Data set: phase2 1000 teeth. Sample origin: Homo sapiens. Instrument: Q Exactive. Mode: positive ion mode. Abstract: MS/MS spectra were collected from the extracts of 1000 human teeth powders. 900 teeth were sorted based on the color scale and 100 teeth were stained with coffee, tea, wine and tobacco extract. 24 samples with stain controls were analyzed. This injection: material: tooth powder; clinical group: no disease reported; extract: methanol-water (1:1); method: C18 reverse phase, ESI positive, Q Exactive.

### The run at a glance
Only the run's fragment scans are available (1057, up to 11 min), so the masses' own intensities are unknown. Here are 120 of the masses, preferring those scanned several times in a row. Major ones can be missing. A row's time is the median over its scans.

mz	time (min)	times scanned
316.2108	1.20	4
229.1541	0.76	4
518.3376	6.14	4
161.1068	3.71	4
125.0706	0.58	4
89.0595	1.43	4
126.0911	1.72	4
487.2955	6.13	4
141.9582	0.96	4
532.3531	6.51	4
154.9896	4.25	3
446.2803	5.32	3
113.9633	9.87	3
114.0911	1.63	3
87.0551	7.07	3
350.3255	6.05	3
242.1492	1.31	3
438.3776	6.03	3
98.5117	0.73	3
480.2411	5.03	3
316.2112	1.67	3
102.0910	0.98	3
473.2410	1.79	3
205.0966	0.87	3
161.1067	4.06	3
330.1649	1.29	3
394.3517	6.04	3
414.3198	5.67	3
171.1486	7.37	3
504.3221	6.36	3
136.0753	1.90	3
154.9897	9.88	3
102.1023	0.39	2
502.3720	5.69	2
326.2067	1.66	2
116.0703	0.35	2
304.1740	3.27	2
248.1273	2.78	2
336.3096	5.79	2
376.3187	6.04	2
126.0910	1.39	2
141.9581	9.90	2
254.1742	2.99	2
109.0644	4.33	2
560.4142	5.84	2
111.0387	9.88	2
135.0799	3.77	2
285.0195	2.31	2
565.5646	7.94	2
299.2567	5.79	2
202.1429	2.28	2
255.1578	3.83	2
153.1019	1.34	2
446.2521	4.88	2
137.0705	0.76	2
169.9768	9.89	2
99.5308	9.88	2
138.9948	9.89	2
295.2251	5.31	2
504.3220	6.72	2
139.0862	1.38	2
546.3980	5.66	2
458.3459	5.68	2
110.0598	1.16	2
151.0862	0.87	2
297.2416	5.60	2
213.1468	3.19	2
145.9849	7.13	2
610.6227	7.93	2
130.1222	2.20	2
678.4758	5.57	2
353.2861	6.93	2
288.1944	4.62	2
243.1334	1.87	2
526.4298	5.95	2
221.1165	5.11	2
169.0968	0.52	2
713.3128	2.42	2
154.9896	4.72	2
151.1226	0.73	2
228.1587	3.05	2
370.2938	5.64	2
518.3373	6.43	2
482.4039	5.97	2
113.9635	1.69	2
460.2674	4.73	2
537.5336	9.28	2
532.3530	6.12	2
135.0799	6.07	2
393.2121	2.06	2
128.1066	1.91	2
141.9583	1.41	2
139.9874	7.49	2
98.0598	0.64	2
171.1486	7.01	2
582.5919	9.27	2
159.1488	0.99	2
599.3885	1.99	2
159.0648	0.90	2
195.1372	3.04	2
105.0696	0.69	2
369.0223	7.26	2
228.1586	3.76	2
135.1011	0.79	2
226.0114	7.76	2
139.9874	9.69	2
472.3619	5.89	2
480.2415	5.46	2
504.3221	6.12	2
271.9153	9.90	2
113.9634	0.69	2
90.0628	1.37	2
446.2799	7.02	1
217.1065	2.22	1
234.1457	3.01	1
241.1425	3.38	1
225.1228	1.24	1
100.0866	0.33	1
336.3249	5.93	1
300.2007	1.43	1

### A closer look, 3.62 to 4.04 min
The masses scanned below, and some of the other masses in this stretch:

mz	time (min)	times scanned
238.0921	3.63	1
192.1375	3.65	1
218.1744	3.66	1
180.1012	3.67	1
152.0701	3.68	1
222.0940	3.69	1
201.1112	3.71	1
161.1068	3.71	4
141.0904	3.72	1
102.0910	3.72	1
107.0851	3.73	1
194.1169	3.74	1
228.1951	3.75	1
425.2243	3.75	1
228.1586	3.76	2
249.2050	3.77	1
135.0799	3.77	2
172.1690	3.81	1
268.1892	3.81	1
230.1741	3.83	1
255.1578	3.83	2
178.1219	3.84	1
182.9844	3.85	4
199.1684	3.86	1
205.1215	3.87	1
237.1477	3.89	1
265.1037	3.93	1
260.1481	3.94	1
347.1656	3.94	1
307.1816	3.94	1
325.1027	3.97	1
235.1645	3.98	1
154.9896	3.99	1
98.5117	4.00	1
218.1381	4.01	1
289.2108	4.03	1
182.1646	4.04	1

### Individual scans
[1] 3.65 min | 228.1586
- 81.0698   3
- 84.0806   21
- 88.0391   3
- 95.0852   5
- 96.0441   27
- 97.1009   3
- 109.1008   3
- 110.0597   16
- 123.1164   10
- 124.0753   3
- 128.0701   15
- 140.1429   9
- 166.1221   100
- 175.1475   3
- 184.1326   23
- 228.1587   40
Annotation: Ion formula C12H22NO3+; adduct and structure open.
Annotated peaks:
84.0806 C5H10N+ loss of C7H12O3
95.0852 C7H11+ loss of C5H11NO3
96.0441 C5H6NO+ loss of C7H16O2
110.0597 C6H8NO+ loss of C6H14O2
123.1164 C9H15+ loss of C3H7NO3
128.0701 C6H10NO2+ loss of C6H12O
140.1429 C9H18N+ loss of C3H4O3
166.1221 C10H16NO+ loss of C2H6O2
184.1326 C10H18NO2+ loss of C2H4O
228.1587 precursor

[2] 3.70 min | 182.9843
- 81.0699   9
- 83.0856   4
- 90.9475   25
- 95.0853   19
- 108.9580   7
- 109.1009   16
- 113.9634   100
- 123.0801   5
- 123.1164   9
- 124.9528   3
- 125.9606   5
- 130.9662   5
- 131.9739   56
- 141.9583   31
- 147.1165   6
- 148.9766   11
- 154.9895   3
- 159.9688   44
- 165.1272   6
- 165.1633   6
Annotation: Reads as inorganic or metal-containing ion. This scan alone may not settle the call.

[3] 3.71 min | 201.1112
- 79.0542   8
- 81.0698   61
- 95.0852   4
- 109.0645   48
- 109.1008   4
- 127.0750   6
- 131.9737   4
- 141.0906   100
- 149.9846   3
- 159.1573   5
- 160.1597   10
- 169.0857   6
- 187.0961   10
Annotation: Ion C10H17O4+, likely [M+H]+ of C10H16O4; structure open.
Structure candidates for C10H16O4 [M+H]+, most likely first:
dimethyl cyclohexanedicarboxylate, COC(=O)C1CCC(C(=O)OC)CC1, p=0.22
dimethyl 2-methyl-5-methylidenehexanedioate, C=C(CCC(C)C(=O)OC)C(=O)OC, p=0.06
none of these, p=0.72
Annotated peaks:
79.0542 C6H7+ loss of C4H10O4
81.0698 C6H9+ loss of C4H8O4
109.0645 C7H9O+ loss of C3H8O3
109.1008 C8H13+ loss of C2H4O4
127.0750 C7H11O2+ loss of C3H6O2
141.0906 C8H13O2+ loss of C2H4O2
169.0857 C9H13O3+ loss of CH4O
187.0961 C9H15O4+ loss of CH2

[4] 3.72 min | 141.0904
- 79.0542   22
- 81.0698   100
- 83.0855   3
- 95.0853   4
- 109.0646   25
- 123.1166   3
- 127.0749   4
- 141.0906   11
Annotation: Ion formula C8H13O2+; adduct and structure open.
Annotated peaks:
79.0542 C6H7+ loss of C2H6O2
81.0698 C6H9+ loss of C2H4O2
109.0646 C7H9O+ loss of CH4O
141.0906 precursor

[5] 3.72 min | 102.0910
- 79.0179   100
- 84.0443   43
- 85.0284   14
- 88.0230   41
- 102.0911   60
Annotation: Ion formula C5H12NO+; adduct and structure open. Much of the strong signal is not assigned to this ion.

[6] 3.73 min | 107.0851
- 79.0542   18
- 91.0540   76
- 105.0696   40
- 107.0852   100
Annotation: Ion formula C8H11+; adduct and structure open.
Annotated peaks:
79.0542 C6H7+ loss of C2H4
91.0540 C7H7+ loss of CH4
107.0852 precursor

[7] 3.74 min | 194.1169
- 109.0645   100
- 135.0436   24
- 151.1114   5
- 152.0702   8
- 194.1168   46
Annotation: Ion formula C11H16NO2+; adduct and structure open.
Annotated peaks:
109.0645 C7H9O+ loss of C4H7NO
135.0436 C8H7O2+ loss of C3H9N
151.1114 C10H15O+ loss of HNCO
152.0702 C8H10NO2+ loss of C3H6
194.1168 precursor

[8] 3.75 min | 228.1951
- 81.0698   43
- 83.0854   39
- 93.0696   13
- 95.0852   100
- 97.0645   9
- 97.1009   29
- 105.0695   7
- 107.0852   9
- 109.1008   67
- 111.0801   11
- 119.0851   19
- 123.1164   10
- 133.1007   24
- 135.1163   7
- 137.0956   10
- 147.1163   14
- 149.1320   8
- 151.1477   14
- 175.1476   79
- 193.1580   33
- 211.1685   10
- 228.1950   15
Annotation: Ion formula C13H26NO2+; adduct and structure open. Likely class: Fatty Acyls.
Annotated peaks:
81.0698 C6H9+ loss of C7H17NO2
83.0854 C6H11+ loss of C7H15NO2
93.0696 C7H9+
95.0852 C7H11+ loss of C6H15NO2
97.0645 C6H9O+ loss of C7H17NO
97.1009 C7H13+ loss of C6H13NO2
105.0695 C8H9+
107.0852 C8H11+
109.1008 C8H13+ loss of C5H13NO2
111.0801 C7H11O+ loss of C6H15NO
119.0851 C9H11+
123.1164 C9H15+ loss of C4H11NO2
133.1007 C10H13+
135.1163 C10H15+
147.1163 C11H15+
149.1320 C11H17+
151.1477 C11H19+ loss of C2H7NO2
175.1476 C13H19+ loss of 2 H2O + NH3
193.1580 C13H21O+ loss of H2O + NH3
211.1685 C13H23O2+ loss of NH3
228.1950 precursor

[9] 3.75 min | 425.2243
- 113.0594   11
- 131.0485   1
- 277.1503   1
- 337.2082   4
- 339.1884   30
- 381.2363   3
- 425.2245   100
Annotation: Ion C19H34N2NaO7+, likely [M+Na]+ of C19H34N2O7; structure open. Likely class: Carboxylic acids and derivatives.
Structure candidates for C19H34N2O7 [M+Na]+, most likely first:
C=C(C)C(=O)OCCOC(=O)NCC(C)(C)CC(C)CCNC(=O)OCCO, p=0.11
C=C(C)C(=O)OCCOC(=O)NCCC(C)CC(C)(C)CNC(=O)OCCO, p=0.09
C=C(C)C(=O)OCCOC(=O)NCC(C)CC(C)(C)CCNC(=O)OCCO (in silico), p=0.07
C=C(C)C(=O)OCCOC(=O)NCCC(C)(C)CC(C)CNC(=O)OCCO (in silico), p=0.06
none of these, p=0.67
Annotated peaks:
113.0594 C6H9O2+
131.0485 C9H7O+
337.2082 C16H30N2NaO4+ loss of C3H4O3
339.1884 C15H28N2NaO5+ loss of C4H6O2
381.2363 C18H34N2NaO5+ loss of CO2
425.2245 precursor

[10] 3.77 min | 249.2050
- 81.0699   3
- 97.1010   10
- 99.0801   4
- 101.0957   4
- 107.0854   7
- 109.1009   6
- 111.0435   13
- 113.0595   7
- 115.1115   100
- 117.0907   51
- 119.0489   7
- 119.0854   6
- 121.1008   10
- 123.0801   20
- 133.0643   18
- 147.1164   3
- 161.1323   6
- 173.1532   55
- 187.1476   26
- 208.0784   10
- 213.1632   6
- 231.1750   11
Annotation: Ion C13H29O4+, likely [M+H]+ of C13H28O4; structure open.
Structure candidates for C13H28O4 [M+H]+, most likely first:
Tri(propylene glycol) butyl ether, CCCCOCC(C)OCC(C)OCC(C)O, p=0.18
2-[2-(2-butoxypropoxy)propoxy]propan-1-ol, CCCCOC(C)COC(C)COC(C)CO, p=0.05
3-[3-(3-butoxypropoxy)propoxy]propan-1-ol, CCCCOCCCOCCCOCCCO, p=0.04
none of these, p=0.73
Annotated peaks:
97.1010 C7H13+
107.0854 C8H11+
109.1009 C8H13+
113.0595 C6H9O2+
115.1115 C7H15O+ loss of C6H14O3
117.0907 C6H13O2+ loss of C7H16O2
119.0854 C9H11+
121.1008 C9H13+
123.0801 C8H11O+
161.1323 C12H17+
173.1532 C10H21O2+ loss of C3H8O2

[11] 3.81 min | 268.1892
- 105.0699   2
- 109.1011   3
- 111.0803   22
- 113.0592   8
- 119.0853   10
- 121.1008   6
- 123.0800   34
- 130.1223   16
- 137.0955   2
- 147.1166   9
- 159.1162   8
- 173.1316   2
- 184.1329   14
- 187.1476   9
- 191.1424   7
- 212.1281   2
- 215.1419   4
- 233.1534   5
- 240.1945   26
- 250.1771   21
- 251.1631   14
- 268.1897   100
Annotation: Ion formula C15H26NO3+; adduct and structure open.
Annotated peaks:
105.0699 C8H9+ loss of C7H17NO3
109.1011 C8H13+ loss of C7H13NO3
111.0803 C7H11O+ loss of C8H15NO2
113.0592 C6H9O2+ loss of C9H17NO
119.0853 C9H11+ loss of C6H15NO3
121.1008 C9H13+ loss of C6H13NO3
123.0800 C8H11O+ loss of C7H15NO2
137.0955 C9H13O+ loss of C6H13NO2
147.1166 C11H15+ loss of C4H11NO3
159.1162 C12H15+
173.1316 C13H17+
184.1329 C10H18NO2+ loss of C5H8O
187.1476 C14H19+
191.1424 C13H19O+ loss of C2H7NO2
212.1281 C11H18NO3+ loss of C4H8
215.1419 C15H19O+ loss of 2 H2O + NH3
233.1534 C15H21O2+ loss of H2O + NH3
240.1945 C14H26NO2+ loss of CO
251.1631 C15H23O3+ loss of NH3
268.1897 precursor

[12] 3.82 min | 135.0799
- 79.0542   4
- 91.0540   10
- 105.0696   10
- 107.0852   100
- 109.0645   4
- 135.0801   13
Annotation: Ion formula C9H11O+; adduct and structure open. Likely class: Benzene and substituted derivatives.
Annotated peaks:
79.0542 C6H7+ loss of C3H4O
91.0540 C7H7+ loss of C2H4O
105.0696 C8H9+ loss of CH2O
107.0852 C8H11+ loss of CO
109.0645 C7H9O+ loss of C2H2
135.0801 precursor

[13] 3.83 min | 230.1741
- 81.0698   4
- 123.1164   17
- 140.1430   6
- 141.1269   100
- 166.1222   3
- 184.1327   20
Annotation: Ion C12H24NO3+, likely [M+H]+ of C12H23NO3; structure open.
Annotated peaks:
123.1164 C9H15+ loss of C3H9NO3
140.1430 C9H18N+ loss of C3H6O3
141.1269 C9H17O+ loss of C3H7NO2
184.1327 C10H18NO2+ loss of C2H6O

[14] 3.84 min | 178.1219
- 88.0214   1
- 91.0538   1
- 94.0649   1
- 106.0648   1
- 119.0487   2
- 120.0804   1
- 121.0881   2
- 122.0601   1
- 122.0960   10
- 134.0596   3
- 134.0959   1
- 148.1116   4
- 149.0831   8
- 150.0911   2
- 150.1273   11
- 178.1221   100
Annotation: Putatively 4-(Diethylamino)benzaldehyde (C11H15NO, [M+H]+): CCN(CC)c1ccc(C=O)cc1.
Annotated peaks:
94.0649 C6H8N+ loss of C5H8O
106.0648 C7H8N+ loss of C4H8O
121.0881 C8H11N+•
122.0960 C8H12N+ loss of C3H4O
134.0596 C8H8NO+ loss of C3H8
134.0959 C9H12N+ loss of C2H4O
148.1116 C10H14N+ loss of CH2O
149.0831 C9H11NO+•
150.0911 C9H12NO+ loss of C2H4
150.1273 C10H16N+ loss of CO
178.1221 precursor

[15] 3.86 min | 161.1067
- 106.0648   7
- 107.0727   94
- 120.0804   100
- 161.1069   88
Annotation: Ion formula C10H13N2+; adduct and structure open. Likely class: Organonitrogen compounds.
Annotated peaks:
106.0648 C7H8N+ loss of C3H5N
107.0727 C7H9N+•
120.0804 C8H10N+ loss of C2H3N
161.1069 precursor

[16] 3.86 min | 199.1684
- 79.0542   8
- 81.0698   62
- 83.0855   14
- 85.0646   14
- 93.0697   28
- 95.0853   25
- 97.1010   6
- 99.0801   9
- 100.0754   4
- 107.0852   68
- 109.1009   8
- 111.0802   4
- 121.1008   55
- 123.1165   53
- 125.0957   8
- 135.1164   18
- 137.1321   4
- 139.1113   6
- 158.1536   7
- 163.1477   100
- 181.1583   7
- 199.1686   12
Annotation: Ion C12H23O2+, likely [M+H]+ of C12H22O2; structure open.
Annotated peaks:
79.0542 C6H7+
81.0698 C6H9+ loss of C6H14O2
83.0855 C6H11+ loss of C6H12O2
85.0646 C5H9O+ loss of C7H14O
93.0697 C7H9+
95.0853 C7H11+ loss of C5H12O2
97.1010 C7H13+ loss of C5H10O2
99.0801 C6H11O+ loss of C6H12O
107.0852 C8H11+
109.1009 C8H13+ loss of C4H10O2
111.0802 C7H11O+ loss of C5H12O
121.1008 C9H13+
123.1165 C9H15+ loss of C3H8O2
125.0957 C8H13O+ loss of C4H10O
135.1164 C10H15+
137.1321 C10H17+ loss of C2H6O2
139.1113 C9H15O+ loss of C3H8O
163.1477 C12H19+ loss of 2 H2O
181.1583 C12H21O+ loss of H2O
199.1686 precursor

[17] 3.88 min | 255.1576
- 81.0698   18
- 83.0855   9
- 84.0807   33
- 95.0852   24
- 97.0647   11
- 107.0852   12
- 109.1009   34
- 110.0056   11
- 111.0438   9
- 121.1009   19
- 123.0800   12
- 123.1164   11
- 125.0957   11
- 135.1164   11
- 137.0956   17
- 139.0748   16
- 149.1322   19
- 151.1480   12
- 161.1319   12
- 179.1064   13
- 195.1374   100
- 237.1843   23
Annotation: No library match. Formula: undetermined. Mass differences fit C2H4O2 to 195.1374, C5H8O4 to 123.1164, C6H10O4 to 109.1009. Small ions: 161.1319 C12H17+, 151.1480 C11H19+, 149.1322 C11H17+, 137.0956 C9H13O+, 135.1164 C10H15+, 125.0957 C8H13O+, 123.1164 C9H15+, 123.0800 C8H11O+, 121.1009 C9H13+, 111.0438 C6H7O2+, 109.1009 C8H13+, 107.0852 C8H11+, 97.0647 C6H9O+, 95.0852 C7H11+, 84.0807 C5H10N+, 83.0855 C6H11+, 81.0698 C6H9+. Often a marker: 84.0807 (lysine or pipecolate immonium); isomers are possible.

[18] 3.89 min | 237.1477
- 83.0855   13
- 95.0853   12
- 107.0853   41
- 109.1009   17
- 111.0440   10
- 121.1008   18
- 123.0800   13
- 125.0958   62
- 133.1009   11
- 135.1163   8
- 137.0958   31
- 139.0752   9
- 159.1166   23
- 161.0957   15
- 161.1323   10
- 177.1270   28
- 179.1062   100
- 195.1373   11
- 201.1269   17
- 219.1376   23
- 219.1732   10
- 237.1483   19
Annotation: Ion C14H21O3+, likely [M+H]+ of C14H20O3; structure open.
Structure candidates for C14H20O3 [M+H]+, most likely first:
CC(=O)C=C(C)C12OOC(C=C1C)CC2(C)C, p=0.34
CC(=O)C=C(C)C12OC1(C)C1OC1CC2(C)C, p=0.06
CC(=O)CCCC(C)=CC1CC(C)=CC(=O)O1, p=0.04
none of these, p=0.56
Annotated peaks:
83.0855 C6H11+ loss of C8H10O3
95.0853 C7H11+ loss of C7H10O3
107.0853 C8H11+ loss of C6H10O3
109.1009 C8H13+ loss of C6H8O3
111.0440 C6H7O2+ loss of C8H14O
121.1008 C9H13+ loss of C5H8O3
123.0800 C8H11O+ loss of C6H10O2
125.0958 C8H13O+ loss of C6H8O2
133.1009 C10H13+ loss of C4H8O3
135.1163 C10H15+ loss of C4H6O3
137.0958 C9H13O+ loss of C5H8O2
139.0752 C8H11O2+ loss of C6H10O
159.1166 C12H15+ loss of C2H6O3
161.0957 C11H13O+ loss of C3H8O2
161.1323 C12H17+ loss of C2H4O3
177.1270 C12H17O+ loss of C2H4O2
179.1062 C11H15O2+ loss of C3H6O
195.1373 C12H19O2+ loss of C2H2O
201.1269 C14H17O+ loss of 2 H2O
219.1376 C14H19O2+ loss of H2O
237.1483 precursor

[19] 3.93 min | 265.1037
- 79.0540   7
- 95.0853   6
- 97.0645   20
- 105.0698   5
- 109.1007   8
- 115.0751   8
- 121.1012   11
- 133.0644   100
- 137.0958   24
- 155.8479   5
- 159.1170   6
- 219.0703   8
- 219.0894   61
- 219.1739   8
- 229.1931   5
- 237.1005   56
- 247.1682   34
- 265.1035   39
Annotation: Ion formula C12H18NaO5+; adduct and structure open. This ion alone may not settle the call.
Annotated peaks:
79.0540 C6H7+ loss of C6H11NaO5
95.0853 C7H11+ loss of C5H7NaO5
97.0645 C6H9O+ loss of C6H9NaO4
105.0698 C8H9+ loss of C4H9NaO5
109.1007 C8H13+ loss of C4H5NaO5
115.0751 C6H11O2+ loss of C6H7NaO3
121.1012 C9H13+ loss of C3H5NaO5
133.0644 C9H9O+
137.0958 C9H13O+ loss of C3H5NaO4
265.1035 precursor

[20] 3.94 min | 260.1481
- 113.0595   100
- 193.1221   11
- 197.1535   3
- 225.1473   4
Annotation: Tentative composition C12H22NO5+.
Structure candidates for C12H18O5 [M+NH4]+, most likely first:
C=C(C)C(=O)OCCOCCOC(=O)C(=C)C, p=0.14
none of these, p=0.86
Annotated peaks:
113.0595 C6H9O2+ loss of C6H13NO3

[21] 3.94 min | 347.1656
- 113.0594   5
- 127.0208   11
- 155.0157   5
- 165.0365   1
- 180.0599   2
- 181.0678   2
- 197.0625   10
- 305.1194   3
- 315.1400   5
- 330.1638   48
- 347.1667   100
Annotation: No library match. Ranked ion formulas (unconfirmed): C20H27O3S+, score 0.24. Mass differences fit CH4O to 315.1400. Small ions: 113.0594 C6H9O2+.

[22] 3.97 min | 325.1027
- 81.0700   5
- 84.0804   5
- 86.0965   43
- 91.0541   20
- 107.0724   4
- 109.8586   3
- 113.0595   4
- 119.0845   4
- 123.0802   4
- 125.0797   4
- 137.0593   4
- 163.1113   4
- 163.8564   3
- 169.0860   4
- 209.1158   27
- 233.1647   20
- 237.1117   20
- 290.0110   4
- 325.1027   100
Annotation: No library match. Ranked ion formulas (unconfirmed): C14H17N2O7+, score 0.23. Small ions: 169.0860 C9H13O3+, 163.1113 C11H15O+, 123.0802 C8H11O+, 113.0595 C6H9O2+, 91.0541 C7H7+, 86.0965 C5H12N+, 84.0804 C5H10N+, 81.0700 C6H9+. Often a marker: 91.0541 (benzyl or tropylium), 86.0965 (leucine or isoleucine immonium); isomers are possible.

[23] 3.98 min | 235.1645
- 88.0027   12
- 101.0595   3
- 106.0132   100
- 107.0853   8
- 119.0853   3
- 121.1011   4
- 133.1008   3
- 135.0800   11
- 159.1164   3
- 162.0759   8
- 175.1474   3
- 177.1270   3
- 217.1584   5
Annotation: Ion C10H23N2O4+, likely [M+NH4]+ of C10H19NO4; structure open.
Structure candidates for C10H19NO4 [M+NH4]+, most likely first:
Di-tert-butyl-iminodicarboxylate, CC(C)(C)OC(=O)NC(=O)OC(C)(C)C, p=0.14
butyl N-butoxycarbonylcarbamate, CCCCOC(=O)NC(=O)OCCCC, p=0.03
none of these, p=0.83
Annotated peaks:
88.0027 C2H2NO3+
106.0132 C2H4NO4+ loss of C8H19N
107.0853 C8H11+
135.0800 C9H11O+
162.0759 C6H12NO4+ loss of C4H11N

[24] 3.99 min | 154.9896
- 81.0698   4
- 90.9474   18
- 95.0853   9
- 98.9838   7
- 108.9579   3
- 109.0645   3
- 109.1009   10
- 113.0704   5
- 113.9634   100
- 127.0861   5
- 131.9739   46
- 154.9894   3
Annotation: Reads as inorganic or metal-containing ion.

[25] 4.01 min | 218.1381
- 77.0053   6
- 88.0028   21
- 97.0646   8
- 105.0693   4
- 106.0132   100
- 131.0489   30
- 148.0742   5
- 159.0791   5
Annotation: Appears at about the same time as scan 23, and together they fit one molecule, C10H19NO4, as [M+NH4]+ there and [M+H]+ here. The ion is then C10H20NO4+.
Annotated peaks:
88.0028 C2H2NO3+ loss of C8H18O
97.0646 C6H9O+ loss of C4H11NO3
105.0693 C8H9+
106.0132 C2H4NO4+ loss of C8H16

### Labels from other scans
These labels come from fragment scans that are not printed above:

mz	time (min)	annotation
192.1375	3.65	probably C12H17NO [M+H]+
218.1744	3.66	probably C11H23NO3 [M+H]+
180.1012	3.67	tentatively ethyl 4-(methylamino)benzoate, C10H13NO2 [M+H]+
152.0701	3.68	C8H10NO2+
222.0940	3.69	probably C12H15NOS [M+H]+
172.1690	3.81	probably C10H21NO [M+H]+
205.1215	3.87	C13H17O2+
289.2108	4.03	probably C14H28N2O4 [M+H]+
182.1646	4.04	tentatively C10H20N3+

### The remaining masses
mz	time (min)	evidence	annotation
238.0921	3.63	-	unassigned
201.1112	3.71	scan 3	probably C10H16O4 [M+H]+
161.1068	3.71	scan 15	C10H13N2+
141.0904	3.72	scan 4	C8H13O2+
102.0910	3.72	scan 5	probably C5H12NO+ (the spectrum may be mixed)
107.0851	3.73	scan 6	C8H11+
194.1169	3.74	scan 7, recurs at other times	C11H16NO2+ (perhaps background, or a peak's tail)
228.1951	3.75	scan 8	C13H26NO2+
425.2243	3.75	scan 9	probably C19H34N2O7 [M+Na]+
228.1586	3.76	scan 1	C12H22NO3+
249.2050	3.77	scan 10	probably C13H28O4 [M+H]+
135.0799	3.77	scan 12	C9H11O+
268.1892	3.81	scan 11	C15H26NO3+
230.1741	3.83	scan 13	probably C12H23NO3 [M+H]+
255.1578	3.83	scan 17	unassigned
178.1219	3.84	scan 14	putatively 4-(Diethylamino)benzaldehyde, C11H15NO [M+H]+
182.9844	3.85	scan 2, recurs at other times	probably an inorganic or metal-containing ion (perhaps background, or a peak's tail)
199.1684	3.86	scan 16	probably C12H22O2 [M+H]+
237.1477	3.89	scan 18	probably C14H20O3 [M+H]+
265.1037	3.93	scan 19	probably C12H18NaO5+
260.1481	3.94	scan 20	tentatively C12H22NO5+
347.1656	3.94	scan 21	unassigned
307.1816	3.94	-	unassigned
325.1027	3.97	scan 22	unassigned
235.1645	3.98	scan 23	probably C10H19NO4 [M+NH4]+
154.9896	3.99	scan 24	probably an inorganic or metal-containing ion
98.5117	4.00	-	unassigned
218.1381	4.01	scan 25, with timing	probably [M+H]+ of the molecule that gives 235.1645 (C10H19NO4)

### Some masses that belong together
- At 3.98 min, 2 masses probably come from one molecule, C10H19NO4: 235.1645 [M+NH4]+ and 218.1381 [M+H]+.